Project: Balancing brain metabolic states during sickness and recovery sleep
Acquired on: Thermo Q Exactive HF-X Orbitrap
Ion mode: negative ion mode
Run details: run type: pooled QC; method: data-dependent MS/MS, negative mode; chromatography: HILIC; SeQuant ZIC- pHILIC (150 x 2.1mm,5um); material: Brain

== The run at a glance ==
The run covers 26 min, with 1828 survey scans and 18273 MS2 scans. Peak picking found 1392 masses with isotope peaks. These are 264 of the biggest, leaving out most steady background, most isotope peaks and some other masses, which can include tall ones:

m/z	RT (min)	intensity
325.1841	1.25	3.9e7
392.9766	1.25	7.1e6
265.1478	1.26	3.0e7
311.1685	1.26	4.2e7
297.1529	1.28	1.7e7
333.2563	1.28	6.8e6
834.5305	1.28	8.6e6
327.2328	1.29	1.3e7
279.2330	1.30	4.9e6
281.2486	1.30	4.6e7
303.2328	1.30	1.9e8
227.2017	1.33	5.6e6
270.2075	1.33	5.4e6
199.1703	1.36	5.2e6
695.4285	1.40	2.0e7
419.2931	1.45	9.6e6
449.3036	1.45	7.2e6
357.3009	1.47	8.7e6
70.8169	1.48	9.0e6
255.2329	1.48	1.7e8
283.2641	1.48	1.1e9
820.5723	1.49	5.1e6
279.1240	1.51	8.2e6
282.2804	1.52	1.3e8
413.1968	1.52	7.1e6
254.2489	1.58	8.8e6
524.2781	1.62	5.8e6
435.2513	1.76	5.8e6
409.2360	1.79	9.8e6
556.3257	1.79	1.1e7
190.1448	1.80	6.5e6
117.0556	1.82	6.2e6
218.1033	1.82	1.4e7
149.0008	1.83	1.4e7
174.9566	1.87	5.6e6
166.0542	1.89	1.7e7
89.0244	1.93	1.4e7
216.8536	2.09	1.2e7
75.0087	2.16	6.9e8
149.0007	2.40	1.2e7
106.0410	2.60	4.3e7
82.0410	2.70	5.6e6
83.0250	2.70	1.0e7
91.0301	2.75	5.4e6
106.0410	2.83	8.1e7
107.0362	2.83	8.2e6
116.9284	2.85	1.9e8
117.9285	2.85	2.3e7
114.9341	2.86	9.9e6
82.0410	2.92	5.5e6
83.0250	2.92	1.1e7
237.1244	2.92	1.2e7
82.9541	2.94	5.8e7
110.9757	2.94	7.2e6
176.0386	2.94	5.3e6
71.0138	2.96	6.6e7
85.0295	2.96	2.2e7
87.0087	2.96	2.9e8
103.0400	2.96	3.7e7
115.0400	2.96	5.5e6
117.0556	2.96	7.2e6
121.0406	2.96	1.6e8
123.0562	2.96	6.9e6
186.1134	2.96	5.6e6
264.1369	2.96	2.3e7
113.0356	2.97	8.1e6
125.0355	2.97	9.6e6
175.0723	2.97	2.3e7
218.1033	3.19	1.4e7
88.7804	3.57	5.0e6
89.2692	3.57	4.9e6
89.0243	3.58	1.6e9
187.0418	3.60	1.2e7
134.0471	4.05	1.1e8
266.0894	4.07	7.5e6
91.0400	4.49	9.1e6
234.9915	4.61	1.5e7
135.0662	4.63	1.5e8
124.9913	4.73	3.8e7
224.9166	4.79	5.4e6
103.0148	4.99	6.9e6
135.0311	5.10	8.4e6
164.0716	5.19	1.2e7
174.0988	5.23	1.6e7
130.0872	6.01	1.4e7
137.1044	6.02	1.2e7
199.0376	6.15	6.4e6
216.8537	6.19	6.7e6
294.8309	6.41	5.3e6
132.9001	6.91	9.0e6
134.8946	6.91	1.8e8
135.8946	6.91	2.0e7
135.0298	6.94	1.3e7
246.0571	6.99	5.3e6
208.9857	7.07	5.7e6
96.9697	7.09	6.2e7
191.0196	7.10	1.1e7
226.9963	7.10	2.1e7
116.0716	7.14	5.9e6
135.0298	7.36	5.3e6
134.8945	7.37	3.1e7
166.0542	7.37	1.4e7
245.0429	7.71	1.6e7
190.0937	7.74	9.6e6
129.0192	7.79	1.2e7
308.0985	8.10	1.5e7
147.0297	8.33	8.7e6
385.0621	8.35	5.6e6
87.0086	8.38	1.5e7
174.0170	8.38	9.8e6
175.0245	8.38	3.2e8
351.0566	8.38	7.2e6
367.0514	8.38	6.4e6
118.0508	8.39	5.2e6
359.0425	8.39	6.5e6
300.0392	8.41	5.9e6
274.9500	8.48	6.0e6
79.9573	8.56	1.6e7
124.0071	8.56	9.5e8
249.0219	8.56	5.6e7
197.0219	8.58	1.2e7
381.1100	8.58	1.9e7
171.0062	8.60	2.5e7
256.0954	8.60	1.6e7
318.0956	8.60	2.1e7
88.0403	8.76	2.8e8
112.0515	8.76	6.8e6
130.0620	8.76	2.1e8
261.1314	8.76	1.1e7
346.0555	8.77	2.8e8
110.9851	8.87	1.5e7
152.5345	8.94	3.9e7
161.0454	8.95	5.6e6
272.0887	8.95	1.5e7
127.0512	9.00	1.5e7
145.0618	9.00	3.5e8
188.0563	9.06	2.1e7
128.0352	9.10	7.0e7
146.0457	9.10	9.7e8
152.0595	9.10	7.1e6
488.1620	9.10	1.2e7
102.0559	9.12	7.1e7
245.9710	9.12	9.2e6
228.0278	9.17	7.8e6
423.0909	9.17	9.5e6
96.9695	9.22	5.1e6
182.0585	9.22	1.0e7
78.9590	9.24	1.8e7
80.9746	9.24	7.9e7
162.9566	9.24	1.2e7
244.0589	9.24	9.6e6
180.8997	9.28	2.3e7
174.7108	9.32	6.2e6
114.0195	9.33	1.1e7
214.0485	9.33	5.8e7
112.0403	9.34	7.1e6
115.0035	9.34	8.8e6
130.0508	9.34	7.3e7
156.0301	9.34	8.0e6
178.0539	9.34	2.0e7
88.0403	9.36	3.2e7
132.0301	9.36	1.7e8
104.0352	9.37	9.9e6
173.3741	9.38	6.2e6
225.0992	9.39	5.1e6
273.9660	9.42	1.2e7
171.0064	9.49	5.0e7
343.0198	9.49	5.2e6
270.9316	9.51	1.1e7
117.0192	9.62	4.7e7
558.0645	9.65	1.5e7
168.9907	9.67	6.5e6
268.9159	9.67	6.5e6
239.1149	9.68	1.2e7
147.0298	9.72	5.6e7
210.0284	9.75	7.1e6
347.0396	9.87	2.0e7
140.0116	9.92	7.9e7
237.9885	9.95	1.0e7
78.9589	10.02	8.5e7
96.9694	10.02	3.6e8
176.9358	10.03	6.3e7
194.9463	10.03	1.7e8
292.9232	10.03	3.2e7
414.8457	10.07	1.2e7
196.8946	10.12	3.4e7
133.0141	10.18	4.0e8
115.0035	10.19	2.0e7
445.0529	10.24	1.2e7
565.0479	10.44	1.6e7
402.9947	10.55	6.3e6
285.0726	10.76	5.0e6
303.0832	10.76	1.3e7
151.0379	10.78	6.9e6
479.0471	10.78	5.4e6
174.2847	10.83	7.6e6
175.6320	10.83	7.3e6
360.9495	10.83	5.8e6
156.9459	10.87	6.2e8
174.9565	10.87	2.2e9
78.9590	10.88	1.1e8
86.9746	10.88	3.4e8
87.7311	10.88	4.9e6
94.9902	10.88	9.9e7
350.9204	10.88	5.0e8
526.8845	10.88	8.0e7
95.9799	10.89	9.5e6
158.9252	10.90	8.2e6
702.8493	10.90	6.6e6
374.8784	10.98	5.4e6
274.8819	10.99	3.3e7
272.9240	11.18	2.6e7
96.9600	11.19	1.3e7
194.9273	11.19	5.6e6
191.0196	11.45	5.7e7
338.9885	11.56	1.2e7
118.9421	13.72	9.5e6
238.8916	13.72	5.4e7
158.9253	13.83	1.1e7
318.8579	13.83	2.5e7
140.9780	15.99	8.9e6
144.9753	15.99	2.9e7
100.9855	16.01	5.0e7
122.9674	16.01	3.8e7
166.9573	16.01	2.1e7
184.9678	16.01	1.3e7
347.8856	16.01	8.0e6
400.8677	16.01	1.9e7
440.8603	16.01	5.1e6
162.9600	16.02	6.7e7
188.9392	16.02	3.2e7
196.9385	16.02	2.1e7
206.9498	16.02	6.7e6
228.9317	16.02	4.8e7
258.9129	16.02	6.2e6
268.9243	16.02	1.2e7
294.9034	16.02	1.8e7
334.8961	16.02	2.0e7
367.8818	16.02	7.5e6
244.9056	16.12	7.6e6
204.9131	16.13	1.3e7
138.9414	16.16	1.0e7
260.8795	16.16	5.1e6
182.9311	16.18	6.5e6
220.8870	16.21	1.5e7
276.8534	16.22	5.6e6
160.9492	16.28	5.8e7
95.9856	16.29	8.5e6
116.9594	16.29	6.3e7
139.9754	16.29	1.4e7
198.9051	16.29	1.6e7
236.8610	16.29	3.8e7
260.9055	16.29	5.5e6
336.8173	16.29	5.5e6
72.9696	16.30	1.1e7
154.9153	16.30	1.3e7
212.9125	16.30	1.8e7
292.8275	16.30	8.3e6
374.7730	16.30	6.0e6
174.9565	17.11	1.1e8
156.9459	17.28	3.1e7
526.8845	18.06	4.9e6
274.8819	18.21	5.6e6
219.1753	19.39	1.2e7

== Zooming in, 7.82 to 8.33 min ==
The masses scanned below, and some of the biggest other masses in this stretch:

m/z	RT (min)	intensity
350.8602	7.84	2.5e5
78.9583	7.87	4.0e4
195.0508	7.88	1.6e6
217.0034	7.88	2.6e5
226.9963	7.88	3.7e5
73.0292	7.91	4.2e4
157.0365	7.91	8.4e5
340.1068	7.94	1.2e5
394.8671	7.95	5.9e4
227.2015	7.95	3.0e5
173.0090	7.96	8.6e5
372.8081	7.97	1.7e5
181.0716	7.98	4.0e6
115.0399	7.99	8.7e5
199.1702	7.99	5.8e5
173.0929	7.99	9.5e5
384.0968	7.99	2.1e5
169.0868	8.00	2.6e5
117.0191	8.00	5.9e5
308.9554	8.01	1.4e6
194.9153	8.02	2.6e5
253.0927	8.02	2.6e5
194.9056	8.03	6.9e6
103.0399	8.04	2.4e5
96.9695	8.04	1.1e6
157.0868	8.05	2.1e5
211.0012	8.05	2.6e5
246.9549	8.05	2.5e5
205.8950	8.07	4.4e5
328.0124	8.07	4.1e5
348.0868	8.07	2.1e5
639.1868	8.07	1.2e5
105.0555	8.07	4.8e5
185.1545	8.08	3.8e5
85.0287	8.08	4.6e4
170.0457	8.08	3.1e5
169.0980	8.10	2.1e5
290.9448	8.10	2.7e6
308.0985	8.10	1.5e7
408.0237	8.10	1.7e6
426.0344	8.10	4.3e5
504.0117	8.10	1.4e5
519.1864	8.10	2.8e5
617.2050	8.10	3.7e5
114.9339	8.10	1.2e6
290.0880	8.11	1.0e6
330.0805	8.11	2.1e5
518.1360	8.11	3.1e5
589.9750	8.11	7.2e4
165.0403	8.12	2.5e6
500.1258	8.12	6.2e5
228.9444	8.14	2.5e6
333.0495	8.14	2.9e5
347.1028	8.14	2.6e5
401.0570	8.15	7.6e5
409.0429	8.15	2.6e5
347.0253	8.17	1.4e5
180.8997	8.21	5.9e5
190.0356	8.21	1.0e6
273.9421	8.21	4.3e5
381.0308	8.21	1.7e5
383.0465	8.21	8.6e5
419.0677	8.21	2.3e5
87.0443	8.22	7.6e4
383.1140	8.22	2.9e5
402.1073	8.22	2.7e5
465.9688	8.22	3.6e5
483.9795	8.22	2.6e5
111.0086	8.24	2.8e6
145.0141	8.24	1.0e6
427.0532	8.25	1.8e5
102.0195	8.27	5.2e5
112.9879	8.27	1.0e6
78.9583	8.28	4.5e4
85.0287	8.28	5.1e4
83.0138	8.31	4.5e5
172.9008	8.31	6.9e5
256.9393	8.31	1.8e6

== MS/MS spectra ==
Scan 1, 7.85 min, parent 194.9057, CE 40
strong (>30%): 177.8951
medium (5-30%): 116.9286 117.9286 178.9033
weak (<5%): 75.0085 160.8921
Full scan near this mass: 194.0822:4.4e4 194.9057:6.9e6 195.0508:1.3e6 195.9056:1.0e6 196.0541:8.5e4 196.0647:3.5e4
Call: Likely inorganic or metal-containing ion. Confidence 0.80.

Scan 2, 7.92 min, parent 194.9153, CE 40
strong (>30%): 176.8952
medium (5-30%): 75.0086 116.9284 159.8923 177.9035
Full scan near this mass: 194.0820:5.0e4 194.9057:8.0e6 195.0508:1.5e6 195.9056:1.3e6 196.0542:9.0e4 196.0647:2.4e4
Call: Likely inorganic or metal-containing ion. Confidence 0.80. The spectrum may be mixed.

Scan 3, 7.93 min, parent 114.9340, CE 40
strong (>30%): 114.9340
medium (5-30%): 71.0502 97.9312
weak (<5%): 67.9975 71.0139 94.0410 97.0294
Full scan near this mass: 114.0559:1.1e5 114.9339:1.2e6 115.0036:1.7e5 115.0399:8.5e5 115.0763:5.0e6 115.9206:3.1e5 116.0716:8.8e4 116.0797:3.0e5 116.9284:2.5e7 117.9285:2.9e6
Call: Unassigned. The spectrum may be mixed.

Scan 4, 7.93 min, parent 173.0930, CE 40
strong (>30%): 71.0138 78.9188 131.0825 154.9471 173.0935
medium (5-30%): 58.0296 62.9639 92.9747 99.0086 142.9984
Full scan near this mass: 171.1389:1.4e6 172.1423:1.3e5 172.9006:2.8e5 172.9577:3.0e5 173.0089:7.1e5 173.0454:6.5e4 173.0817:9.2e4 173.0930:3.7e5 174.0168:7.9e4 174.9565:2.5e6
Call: C7H13N2O3-; most likely C7H14N2O3 as [M-H]-. No structure assigned. Much of the strong signal is not assigned to this ion. The spectrum may be mixed.

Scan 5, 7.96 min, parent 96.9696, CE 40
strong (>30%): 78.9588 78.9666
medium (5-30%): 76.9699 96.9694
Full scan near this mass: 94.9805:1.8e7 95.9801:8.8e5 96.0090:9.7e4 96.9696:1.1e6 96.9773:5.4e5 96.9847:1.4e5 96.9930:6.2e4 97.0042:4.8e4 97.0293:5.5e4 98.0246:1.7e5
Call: Likely inorganic or metal-containing ion. Confidence 0.80.

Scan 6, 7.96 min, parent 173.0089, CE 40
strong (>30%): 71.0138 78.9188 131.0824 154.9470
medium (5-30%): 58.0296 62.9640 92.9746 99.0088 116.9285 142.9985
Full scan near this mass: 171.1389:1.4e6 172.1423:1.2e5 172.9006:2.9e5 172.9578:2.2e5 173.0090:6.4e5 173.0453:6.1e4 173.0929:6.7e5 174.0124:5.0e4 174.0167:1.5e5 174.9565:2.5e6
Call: The ion is C6H5O6-. This scan alone may not settle the call. Much of the strong signal is not assigned to this ion. The spectrum may be mixed.

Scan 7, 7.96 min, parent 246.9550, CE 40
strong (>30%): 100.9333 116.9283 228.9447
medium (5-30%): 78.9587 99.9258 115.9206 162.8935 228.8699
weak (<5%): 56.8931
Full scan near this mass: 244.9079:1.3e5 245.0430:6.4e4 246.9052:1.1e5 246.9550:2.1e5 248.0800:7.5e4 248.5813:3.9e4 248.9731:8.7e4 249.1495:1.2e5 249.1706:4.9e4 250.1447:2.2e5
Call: Likely inorganic or metal-containing ion. Confidence 0.80.

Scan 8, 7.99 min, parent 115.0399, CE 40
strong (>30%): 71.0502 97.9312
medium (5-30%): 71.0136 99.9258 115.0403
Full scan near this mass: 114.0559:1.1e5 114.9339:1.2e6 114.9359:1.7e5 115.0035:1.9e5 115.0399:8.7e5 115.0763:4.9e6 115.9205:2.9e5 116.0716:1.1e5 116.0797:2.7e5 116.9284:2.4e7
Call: C5H7O3-; most likely C5H8O3 as [M-H]-. No structure assigned. The spectrum may be mixed.

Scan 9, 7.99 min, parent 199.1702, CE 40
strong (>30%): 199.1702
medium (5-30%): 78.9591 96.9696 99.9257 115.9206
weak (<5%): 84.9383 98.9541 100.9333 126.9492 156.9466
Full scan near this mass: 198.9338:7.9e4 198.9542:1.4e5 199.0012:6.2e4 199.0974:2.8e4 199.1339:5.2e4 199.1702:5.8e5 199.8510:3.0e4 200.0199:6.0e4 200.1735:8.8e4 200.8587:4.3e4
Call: The ion is C12H23O2-.

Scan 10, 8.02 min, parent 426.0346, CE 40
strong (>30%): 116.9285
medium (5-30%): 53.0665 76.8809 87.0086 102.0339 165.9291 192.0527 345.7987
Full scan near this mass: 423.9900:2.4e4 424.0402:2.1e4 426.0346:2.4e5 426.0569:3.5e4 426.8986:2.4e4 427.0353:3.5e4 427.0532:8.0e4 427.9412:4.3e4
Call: Likely inorganic or metal-containing ion. Confidence 0.65.

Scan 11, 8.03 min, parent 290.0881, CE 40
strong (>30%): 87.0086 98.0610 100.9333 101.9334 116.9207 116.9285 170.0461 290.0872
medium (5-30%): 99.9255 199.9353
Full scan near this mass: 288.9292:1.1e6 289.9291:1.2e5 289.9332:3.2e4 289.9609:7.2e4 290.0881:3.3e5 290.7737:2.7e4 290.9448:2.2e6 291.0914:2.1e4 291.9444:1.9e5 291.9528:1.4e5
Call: C11H16NO8-; most likely C11H17NO8 as [M-H]-. No structure assigned. Confidence 1.00.
Candidates for C11H17NO8 [M-H]-, with the chance of each:
- 5-N-Acetyl-2-deoxy-2,3-didehydro-neuraminic acid, CC(=O)NC1C(O)C=C(C(=O)O)OC1C(O)C(O)CO, p=0.12
- N-acetyl-2,7-anhydro-alpha-neuraminic acid, CC(=O)NC1C(O)CC2(C(=O)O)OC(C(O)CO)C1O2, p=0.07
- CC(=O)NC1C2CC(O)(C(=O)O)OC1C(O)C(CO)O2, p=0.04
- not listed, p=0.77
Peak assignments:
- m/z 87.0086 C3H3O3-
- m/z 98.0610 C5H8NO- (loss of C6H8O7)
- m/z 170.0461 C7H8NO4- (loss of C4H8O4)
- m/z 290.0872 precursor

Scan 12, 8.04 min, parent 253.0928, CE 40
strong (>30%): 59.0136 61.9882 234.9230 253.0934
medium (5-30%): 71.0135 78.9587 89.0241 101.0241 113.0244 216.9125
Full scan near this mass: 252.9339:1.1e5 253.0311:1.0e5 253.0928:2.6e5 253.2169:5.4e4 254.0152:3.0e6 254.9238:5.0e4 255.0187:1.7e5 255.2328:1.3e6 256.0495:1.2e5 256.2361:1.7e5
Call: The ion is C9H17O8-. The spectrum may be mixed.

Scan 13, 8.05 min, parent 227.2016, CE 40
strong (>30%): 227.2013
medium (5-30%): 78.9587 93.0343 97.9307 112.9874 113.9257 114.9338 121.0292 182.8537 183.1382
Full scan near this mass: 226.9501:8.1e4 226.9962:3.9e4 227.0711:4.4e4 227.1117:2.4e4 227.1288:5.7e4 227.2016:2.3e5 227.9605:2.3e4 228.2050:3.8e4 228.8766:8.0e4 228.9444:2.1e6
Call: Best ion formula, uncertain: C14H27O2-. The spectrum may be mixed.

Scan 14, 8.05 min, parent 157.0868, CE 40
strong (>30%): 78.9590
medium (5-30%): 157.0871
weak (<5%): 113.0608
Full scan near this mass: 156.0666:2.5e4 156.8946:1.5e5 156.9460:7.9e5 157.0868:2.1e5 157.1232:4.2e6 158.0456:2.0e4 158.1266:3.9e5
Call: Likely inorganic or metal-containing ion. Confidence 0.80. The spectrum may be mixed.

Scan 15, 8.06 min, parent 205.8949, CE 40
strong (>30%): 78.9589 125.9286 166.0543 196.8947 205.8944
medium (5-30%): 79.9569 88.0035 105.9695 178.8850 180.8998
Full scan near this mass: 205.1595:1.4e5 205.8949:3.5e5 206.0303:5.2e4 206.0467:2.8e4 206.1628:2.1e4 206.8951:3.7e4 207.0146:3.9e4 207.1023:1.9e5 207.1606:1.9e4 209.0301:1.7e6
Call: Likely inorganic or metal-containing ion. Confidence 0.80.

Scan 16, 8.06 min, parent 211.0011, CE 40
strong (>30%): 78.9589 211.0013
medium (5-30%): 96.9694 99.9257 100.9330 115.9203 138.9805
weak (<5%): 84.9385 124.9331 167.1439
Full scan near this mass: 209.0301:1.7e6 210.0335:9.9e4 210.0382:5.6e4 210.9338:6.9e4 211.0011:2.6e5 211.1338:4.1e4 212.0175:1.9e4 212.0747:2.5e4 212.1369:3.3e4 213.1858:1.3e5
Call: C5H8O7P-; most likely C5H9O7P as [M-H]-. No structure assigned. Confidence 0.95.
Candidates for C5H9O7P [M-H]-, with the chance of each:
- O=P1(O)OC2OCC(O)C(O)C2O1, p=0.21
- O=P1(O)OC2OC(CO)C(O)C2O1, p=0.14
- not listed, p=0.65
Peak assignments:
- m/z 78.9589 O3P- (loss of C5H8O4)
- m/z 96.9694 H2O4P- (loss of C5H6O3)
- m/z 138.9805 C2H4O5P- (loss of C3H4O2)
- m/z 211.0013 precursor

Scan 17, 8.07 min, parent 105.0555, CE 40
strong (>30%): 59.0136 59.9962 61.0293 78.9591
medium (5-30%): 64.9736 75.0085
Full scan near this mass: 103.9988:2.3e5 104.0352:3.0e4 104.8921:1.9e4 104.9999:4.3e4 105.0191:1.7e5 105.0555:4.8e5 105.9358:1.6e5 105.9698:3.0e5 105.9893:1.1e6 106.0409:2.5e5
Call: Tentatively Diethylene glycol, OCCOCCO or a related isomer (C4H10O3, [M-H]-). Confidence 0.51. Class: Organooxygen compounds.
Candidates for C4H10O3 [M-H]-, with the chance of each:
- Diethylene glycol, OCCOCCO, p=0.49
- not listed, p=0.51
Peak assignments:
- m/z 59.0136 C2H3O2- (loss of C2H6O)
- m/z 61.0293 C2H5O2- (loss of C2H4O)
- m/z 75.0085 C2H3O3- (loss of C2H6)

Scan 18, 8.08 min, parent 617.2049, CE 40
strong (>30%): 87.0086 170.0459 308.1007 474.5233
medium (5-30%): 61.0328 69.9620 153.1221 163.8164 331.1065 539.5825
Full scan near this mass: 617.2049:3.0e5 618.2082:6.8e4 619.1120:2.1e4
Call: Best ion formula, uncertain: C22H37N2O18-. This ion alone may not settle the call. Confidence 0.87.
Peak assignments:
- m/z 87.0086 C3H3O3-
- m/z 170.0459 C7H8NO4-
- m/z 308.1007 C14H16N2O6-•
- m/z 331.1065 C17H17NO6-•

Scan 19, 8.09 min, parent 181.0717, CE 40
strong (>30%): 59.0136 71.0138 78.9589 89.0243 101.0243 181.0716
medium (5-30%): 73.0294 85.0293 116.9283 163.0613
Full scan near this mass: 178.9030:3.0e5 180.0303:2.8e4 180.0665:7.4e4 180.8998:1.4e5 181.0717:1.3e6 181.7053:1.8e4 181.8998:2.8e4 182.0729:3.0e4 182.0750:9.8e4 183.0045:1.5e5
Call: Tentative: Mannitol (C6H14O6, [M-H]-), OCC(O)C(O)C(O)C(O)CO, or a close isomer. No standard was run, so an isomer is possible. Belongs to Organic oxygen compounds / Organooxygen compounds.
Peak assignments:
- m/z 59.0136 C2H3O2- (loss of C4H10O4)
- m/z 71.0138 C3H3O2-
- m/z 73.0294 C3H5O2- (loss of C3H8O4)
- m/z 85.0293 C4H5O2-
- m/z 89.0243 C3H5O3- (loss of C3H8O3)
- m/z 101.0243 C4H5O3-
- m/z 163.0613 C6H11O5- (loss of H2O)
- m/z 181.0716 precursor

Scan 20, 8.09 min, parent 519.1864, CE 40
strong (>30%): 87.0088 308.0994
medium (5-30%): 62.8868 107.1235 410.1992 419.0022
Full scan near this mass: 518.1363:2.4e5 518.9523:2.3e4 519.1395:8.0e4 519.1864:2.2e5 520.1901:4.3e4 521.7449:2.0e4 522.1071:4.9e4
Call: Tentative formulas, best first: C28H28FN4O3S-, score 0.13.

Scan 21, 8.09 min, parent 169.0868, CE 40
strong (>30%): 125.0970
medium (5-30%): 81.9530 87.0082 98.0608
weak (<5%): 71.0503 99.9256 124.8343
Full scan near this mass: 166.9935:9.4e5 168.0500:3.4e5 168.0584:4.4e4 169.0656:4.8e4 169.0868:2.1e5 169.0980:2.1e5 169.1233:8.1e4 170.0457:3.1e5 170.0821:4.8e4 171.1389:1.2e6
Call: C9H13O3-; most likely C9H14O3 as [M-H]-. No structure assigned. This scan alone may not settle the call. Confidence 0.90. The spectrum may be mixed.
Candidates for C9H14O3 [M-H]-, with the chance of each:
- CC(=O)C1CC(C(=O)O)C1(C)C, p=0.13
- 2,2-dimethyl-4-oxocyclohexane-1-carboxylic acid, CC1(C)CC(=O)CCC1C(=O)O, p=0.07
- 3,3-dimethyl-4-oxocyclohexane-1-carboxylic acid, CC1(C)CC(C(=O)O)CCC1=O, p=0.04
- 2,2-dimethyl-5-oxocyclohexane-1-carboxylic acid, CC1(C)CCC(=O)CC1C(=O)O, p=0.04
- 1-methyl-2-oxabicyclo[2.2.2]octane-3-carboxylic acid, CC12CCC(CC1)C(C(=O)O)O2, p=0.03
- not listed, p=0.69
Peak assignments:
- m/z 71.0503 C4H7O- (loss of C5H6O2)
- m/z 87.0082 C3H3O3- (loss of C6H10)
- m/z 125.0970 C8H13O- (loss of CO2)

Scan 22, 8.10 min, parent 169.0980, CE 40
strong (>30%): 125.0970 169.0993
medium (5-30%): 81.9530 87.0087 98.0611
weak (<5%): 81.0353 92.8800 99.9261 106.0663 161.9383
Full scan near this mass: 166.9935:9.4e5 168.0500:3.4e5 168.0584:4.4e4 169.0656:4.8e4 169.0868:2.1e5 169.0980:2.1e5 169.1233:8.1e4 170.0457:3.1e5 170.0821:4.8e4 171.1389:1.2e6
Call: The ion is C8H13N2O2-. The spectrum may be mixed.

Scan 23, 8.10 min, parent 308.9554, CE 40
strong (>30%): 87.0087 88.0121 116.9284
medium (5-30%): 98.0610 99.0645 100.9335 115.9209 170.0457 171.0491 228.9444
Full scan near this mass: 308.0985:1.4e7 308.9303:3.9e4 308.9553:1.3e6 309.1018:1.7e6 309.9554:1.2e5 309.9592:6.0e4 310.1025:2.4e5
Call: Likely inorganic or metal-containing ion. This scan alone may not settle the call. Confidence 0.78. The spectrum may be mixed.

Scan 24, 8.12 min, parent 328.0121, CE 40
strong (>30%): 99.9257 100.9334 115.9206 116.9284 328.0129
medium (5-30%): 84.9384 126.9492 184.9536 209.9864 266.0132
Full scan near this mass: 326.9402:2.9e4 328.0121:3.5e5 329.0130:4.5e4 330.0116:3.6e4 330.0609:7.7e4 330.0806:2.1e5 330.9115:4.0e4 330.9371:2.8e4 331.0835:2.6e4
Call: Likely inorganic or metal-containing ion. Confidence 0.80.

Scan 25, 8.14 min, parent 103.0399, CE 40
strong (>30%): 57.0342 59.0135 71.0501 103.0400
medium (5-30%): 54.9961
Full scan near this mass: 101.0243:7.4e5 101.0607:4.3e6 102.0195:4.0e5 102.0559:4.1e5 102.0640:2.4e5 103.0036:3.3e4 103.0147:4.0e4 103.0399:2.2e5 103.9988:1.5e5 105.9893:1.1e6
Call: The ion is C4H7O3-. Confidence 1.00.
Peak assignments:
- m/z 57.0342 C3H5O- (loss of CH2O2)
- m/z 59.0135 C2H3O2- (loss of C2H4O)
- m/z 103.0400 precursor

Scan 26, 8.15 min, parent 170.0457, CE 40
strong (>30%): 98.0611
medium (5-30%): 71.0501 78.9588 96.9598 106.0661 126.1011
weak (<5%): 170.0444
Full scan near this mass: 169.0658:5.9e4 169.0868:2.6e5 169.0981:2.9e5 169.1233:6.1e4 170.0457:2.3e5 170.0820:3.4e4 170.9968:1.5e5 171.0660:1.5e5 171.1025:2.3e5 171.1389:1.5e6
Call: Comes out with scan 18, whose fragments include this mass, so it may be a piece broken off in the ion source. Going by this scan only: The ion is C7H8NO4-. May be an in-source fragment. Confidence 0.91.
Peak assignments:
- m/z 71.0501 C4H7O- (loss of C3HNO3)
- m/z 98.0611 C5H8NO- (loss of C2O3)
- m/z 170.0444 precursor

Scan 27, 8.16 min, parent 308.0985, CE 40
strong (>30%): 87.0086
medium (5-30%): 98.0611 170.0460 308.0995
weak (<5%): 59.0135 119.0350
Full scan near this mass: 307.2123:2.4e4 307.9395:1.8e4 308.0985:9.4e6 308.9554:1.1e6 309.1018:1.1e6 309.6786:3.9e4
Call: Neutral formula C11H19NO9 ([M-H]-); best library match N-acetylneuraminate, SMILES CC(=O)NC1C(O)CC(O)(C(=O)O)OC1C(O)C(O)CO. The isomer Aceneuramic acid (CC(=O)NC(C(O)CC(=O)C(=O)O)C(O)C(O)C(O)CO) fits about as well. (Organooxygen compounds).
Peak assignments:
- m/z 59.0135 C2H3O2-
- m/z 87.0086 C3H3O3-
- m/z 98.0611 C5H8NO-
- m/z 119.0350 C4H7O4- (loss of C7H11NO5)
- m/z 170.0460 C7H8NO4- (loss of C4H10O5)
- m/z 308.0995 precursor

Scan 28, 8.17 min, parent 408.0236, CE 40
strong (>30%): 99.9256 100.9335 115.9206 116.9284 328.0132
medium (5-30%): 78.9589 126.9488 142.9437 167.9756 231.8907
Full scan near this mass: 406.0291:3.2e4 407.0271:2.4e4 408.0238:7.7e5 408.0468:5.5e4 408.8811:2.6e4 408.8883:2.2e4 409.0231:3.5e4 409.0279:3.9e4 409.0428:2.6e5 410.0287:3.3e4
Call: Likely inorganic or metal-containing ion. Confidence 0.80.

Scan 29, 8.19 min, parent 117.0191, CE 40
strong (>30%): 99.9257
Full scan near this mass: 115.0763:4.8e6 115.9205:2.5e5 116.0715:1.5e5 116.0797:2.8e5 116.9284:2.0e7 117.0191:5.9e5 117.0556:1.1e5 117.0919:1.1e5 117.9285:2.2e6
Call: The ion is C4H5O4-. The spectrum may be mixed.

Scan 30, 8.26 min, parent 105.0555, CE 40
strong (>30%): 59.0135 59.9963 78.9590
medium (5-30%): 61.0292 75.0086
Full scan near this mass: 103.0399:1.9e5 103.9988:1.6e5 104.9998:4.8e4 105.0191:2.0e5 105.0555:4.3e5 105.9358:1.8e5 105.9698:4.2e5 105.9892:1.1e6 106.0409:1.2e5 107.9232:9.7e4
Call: Tentatively Diethylene glycol, OCCOCCO or a related isomer (C4H10O3, [M-H]-).

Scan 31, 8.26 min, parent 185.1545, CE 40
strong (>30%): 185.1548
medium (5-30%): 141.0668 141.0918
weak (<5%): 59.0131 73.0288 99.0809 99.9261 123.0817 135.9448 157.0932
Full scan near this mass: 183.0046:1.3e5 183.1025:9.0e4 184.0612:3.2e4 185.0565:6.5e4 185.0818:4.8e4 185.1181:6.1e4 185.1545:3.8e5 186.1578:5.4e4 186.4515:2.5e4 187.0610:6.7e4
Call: C11H21O2-; most likely C11H22O2 as [M-H]-. No structure assigned. Confidence 0.95.
Peak assignments:
- m/z 59.0131 C2H3O2- (loss of C9H18)
- m/z 73.0288 C3H5O2- (loss of C8H16)
- m/z 99.0809 C6H11O- (loss of C5H10O)
- m/z 123.0817 C8H11O-
- m/z 141.0918 C8H13O2- (loss of C3H8)
- m/z 185.1548 precursor

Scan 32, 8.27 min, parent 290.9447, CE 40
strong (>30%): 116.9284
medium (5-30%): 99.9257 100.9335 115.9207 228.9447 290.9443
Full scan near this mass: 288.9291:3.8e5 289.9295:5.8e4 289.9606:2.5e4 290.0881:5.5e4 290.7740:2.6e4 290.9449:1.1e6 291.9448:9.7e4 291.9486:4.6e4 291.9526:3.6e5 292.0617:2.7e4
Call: Likely inorganic or metal-containing ion. Confidence 0.80.

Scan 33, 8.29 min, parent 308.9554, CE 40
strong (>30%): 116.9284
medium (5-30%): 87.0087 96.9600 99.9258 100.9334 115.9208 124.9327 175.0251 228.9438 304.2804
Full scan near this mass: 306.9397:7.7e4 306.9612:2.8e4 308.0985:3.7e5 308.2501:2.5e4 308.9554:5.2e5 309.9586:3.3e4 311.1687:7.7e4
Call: Likely inorganic or metal-containing ion. Confidence 0.80.

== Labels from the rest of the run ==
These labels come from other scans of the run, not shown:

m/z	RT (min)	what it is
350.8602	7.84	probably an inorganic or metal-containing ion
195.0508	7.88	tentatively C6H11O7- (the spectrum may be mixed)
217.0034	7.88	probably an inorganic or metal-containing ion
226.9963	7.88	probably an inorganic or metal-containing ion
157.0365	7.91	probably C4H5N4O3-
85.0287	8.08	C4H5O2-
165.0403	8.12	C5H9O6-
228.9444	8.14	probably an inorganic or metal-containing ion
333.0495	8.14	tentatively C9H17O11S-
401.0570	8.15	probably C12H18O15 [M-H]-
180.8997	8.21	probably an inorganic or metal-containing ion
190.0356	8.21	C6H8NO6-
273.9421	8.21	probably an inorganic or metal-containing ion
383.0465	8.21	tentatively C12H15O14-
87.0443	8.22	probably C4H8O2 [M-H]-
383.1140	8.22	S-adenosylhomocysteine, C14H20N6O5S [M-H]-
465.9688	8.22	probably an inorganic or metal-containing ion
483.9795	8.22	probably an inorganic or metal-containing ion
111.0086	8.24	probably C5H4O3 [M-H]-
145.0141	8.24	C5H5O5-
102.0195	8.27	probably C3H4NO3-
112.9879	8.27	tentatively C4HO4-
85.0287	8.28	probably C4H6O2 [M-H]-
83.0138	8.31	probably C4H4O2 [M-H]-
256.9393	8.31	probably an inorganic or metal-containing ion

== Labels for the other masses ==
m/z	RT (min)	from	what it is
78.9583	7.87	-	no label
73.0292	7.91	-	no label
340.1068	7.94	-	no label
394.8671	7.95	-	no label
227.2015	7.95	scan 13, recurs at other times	tentatively C14H27O2- (the spectrum may be mixed) (perhaps background, or a peak's tail)
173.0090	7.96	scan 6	probably C6H5O6- (the spectrum may be mixed)
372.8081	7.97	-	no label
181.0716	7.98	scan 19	tentatively Mannitol or an isomer, C6H14O6 [M-H]-
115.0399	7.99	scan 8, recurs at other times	probably C5H8O3 [M-H]- (the spectrum may be mixed) (perhaps background, or a peak's tail)
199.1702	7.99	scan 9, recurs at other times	probably C12H23O2- (perhaps background, or a peak's tail)
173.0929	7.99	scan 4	probably C7H14N2O3 [M-H]- (the spectrum may be mixed)
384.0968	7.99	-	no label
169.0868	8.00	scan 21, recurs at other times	probably C9H14O3 [M-H]- (the spectrum may be mixed) (perhaps background, or a peak's tail)
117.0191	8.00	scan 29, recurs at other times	probably C4H5O4- (the spectrum may be mixed) (perhaps background, or a peak's tail)
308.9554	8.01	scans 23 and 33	probably an inorganic or metal-containing ion
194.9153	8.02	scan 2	probably an inorganic or metal-containing ion
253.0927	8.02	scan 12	probably C9H17O8- (the spectrum may be mixed)
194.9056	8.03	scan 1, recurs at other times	probably an inorganic or metal-containing ion (perhaps background, or a peak's tail)
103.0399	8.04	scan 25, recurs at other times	C4H7O3- (perhaps background, or a peak's tail)
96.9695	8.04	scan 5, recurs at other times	probably an inorganic or metal-containing ion (perhaps background, or a peak's tail)
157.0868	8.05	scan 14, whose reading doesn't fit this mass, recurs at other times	no label (perhaps background, or a peak's tail)
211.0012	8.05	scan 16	probably C5H9O7P [M-H]-
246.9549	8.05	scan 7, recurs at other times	probably an inorganic or metal-containing ion (perhaps background, or a peak's tail)
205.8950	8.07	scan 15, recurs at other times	probably an inorganic or metal-containing ion (perhaps background, or a peak's tail)
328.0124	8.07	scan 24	probably an inorganic or metal-containing ion
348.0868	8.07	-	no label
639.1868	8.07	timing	probably [2M+Na-2H]- of the molecule that gives 308.0985 (putatively N-acetylneuraminate or an isomer)
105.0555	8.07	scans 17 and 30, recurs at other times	tentatively Diethylene glycol or an isomer, C4H10O3 [M-H]-, usually a lab contaminant (perhaps background, or a peak's tail)
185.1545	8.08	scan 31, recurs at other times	probably C11H22O2 [M-H]- (perhaps background, or a peak's tail)
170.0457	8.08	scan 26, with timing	C7H8NO4-, probably an in-source fragment of the molecule that gives 308.0985 (putatively N-acetylneuraminate or an isomer)
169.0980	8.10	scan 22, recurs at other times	probably C8H13N2O2- (the spectrum may be mixed) (perhaps background, or a peak's tail)
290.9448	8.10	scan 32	probably an inorganic or metal-containing ion
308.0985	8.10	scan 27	putatively N-acetylneuraminate or an isomer, C11H19NO9 [M-H]-
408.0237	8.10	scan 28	probably an inorganic or metal-containing ion
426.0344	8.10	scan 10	probably an inorganic or metal-containing ion
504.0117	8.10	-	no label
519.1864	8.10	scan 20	no label
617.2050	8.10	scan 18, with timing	probably [2M-H]- of the molecule that gives 308.0985 (putatively N-acetylneuraminate or an isomer)
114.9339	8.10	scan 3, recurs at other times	no label (perhaps background, or a peak's tail)
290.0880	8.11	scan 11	probably C11H17NO8 [M-H]-
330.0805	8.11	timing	probably [M+Na-2H]- of the molecule that gives 308.0985 (putatively N-acetylneuraminate or an isomer)
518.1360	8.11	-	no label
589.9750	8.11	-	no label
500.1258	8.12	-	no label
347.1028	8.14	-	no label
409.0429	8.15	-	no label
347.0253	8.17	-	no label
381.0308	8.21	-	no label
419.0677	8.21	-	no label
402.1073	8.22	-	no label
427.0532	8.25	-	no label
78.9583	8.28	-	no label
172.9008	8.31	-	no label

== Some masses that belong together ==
- At 8.10 min, 5 masses probably come from one molecule, putatively N-acetylneuraminate or an isomer (C11H19NO9): 308.0985 [M-H]-, 330.0805 [M+Na-2H]-, 617.2050 [2M-H]-, 639.1868 [2M+Na-2H]- and 170.0457 fragment.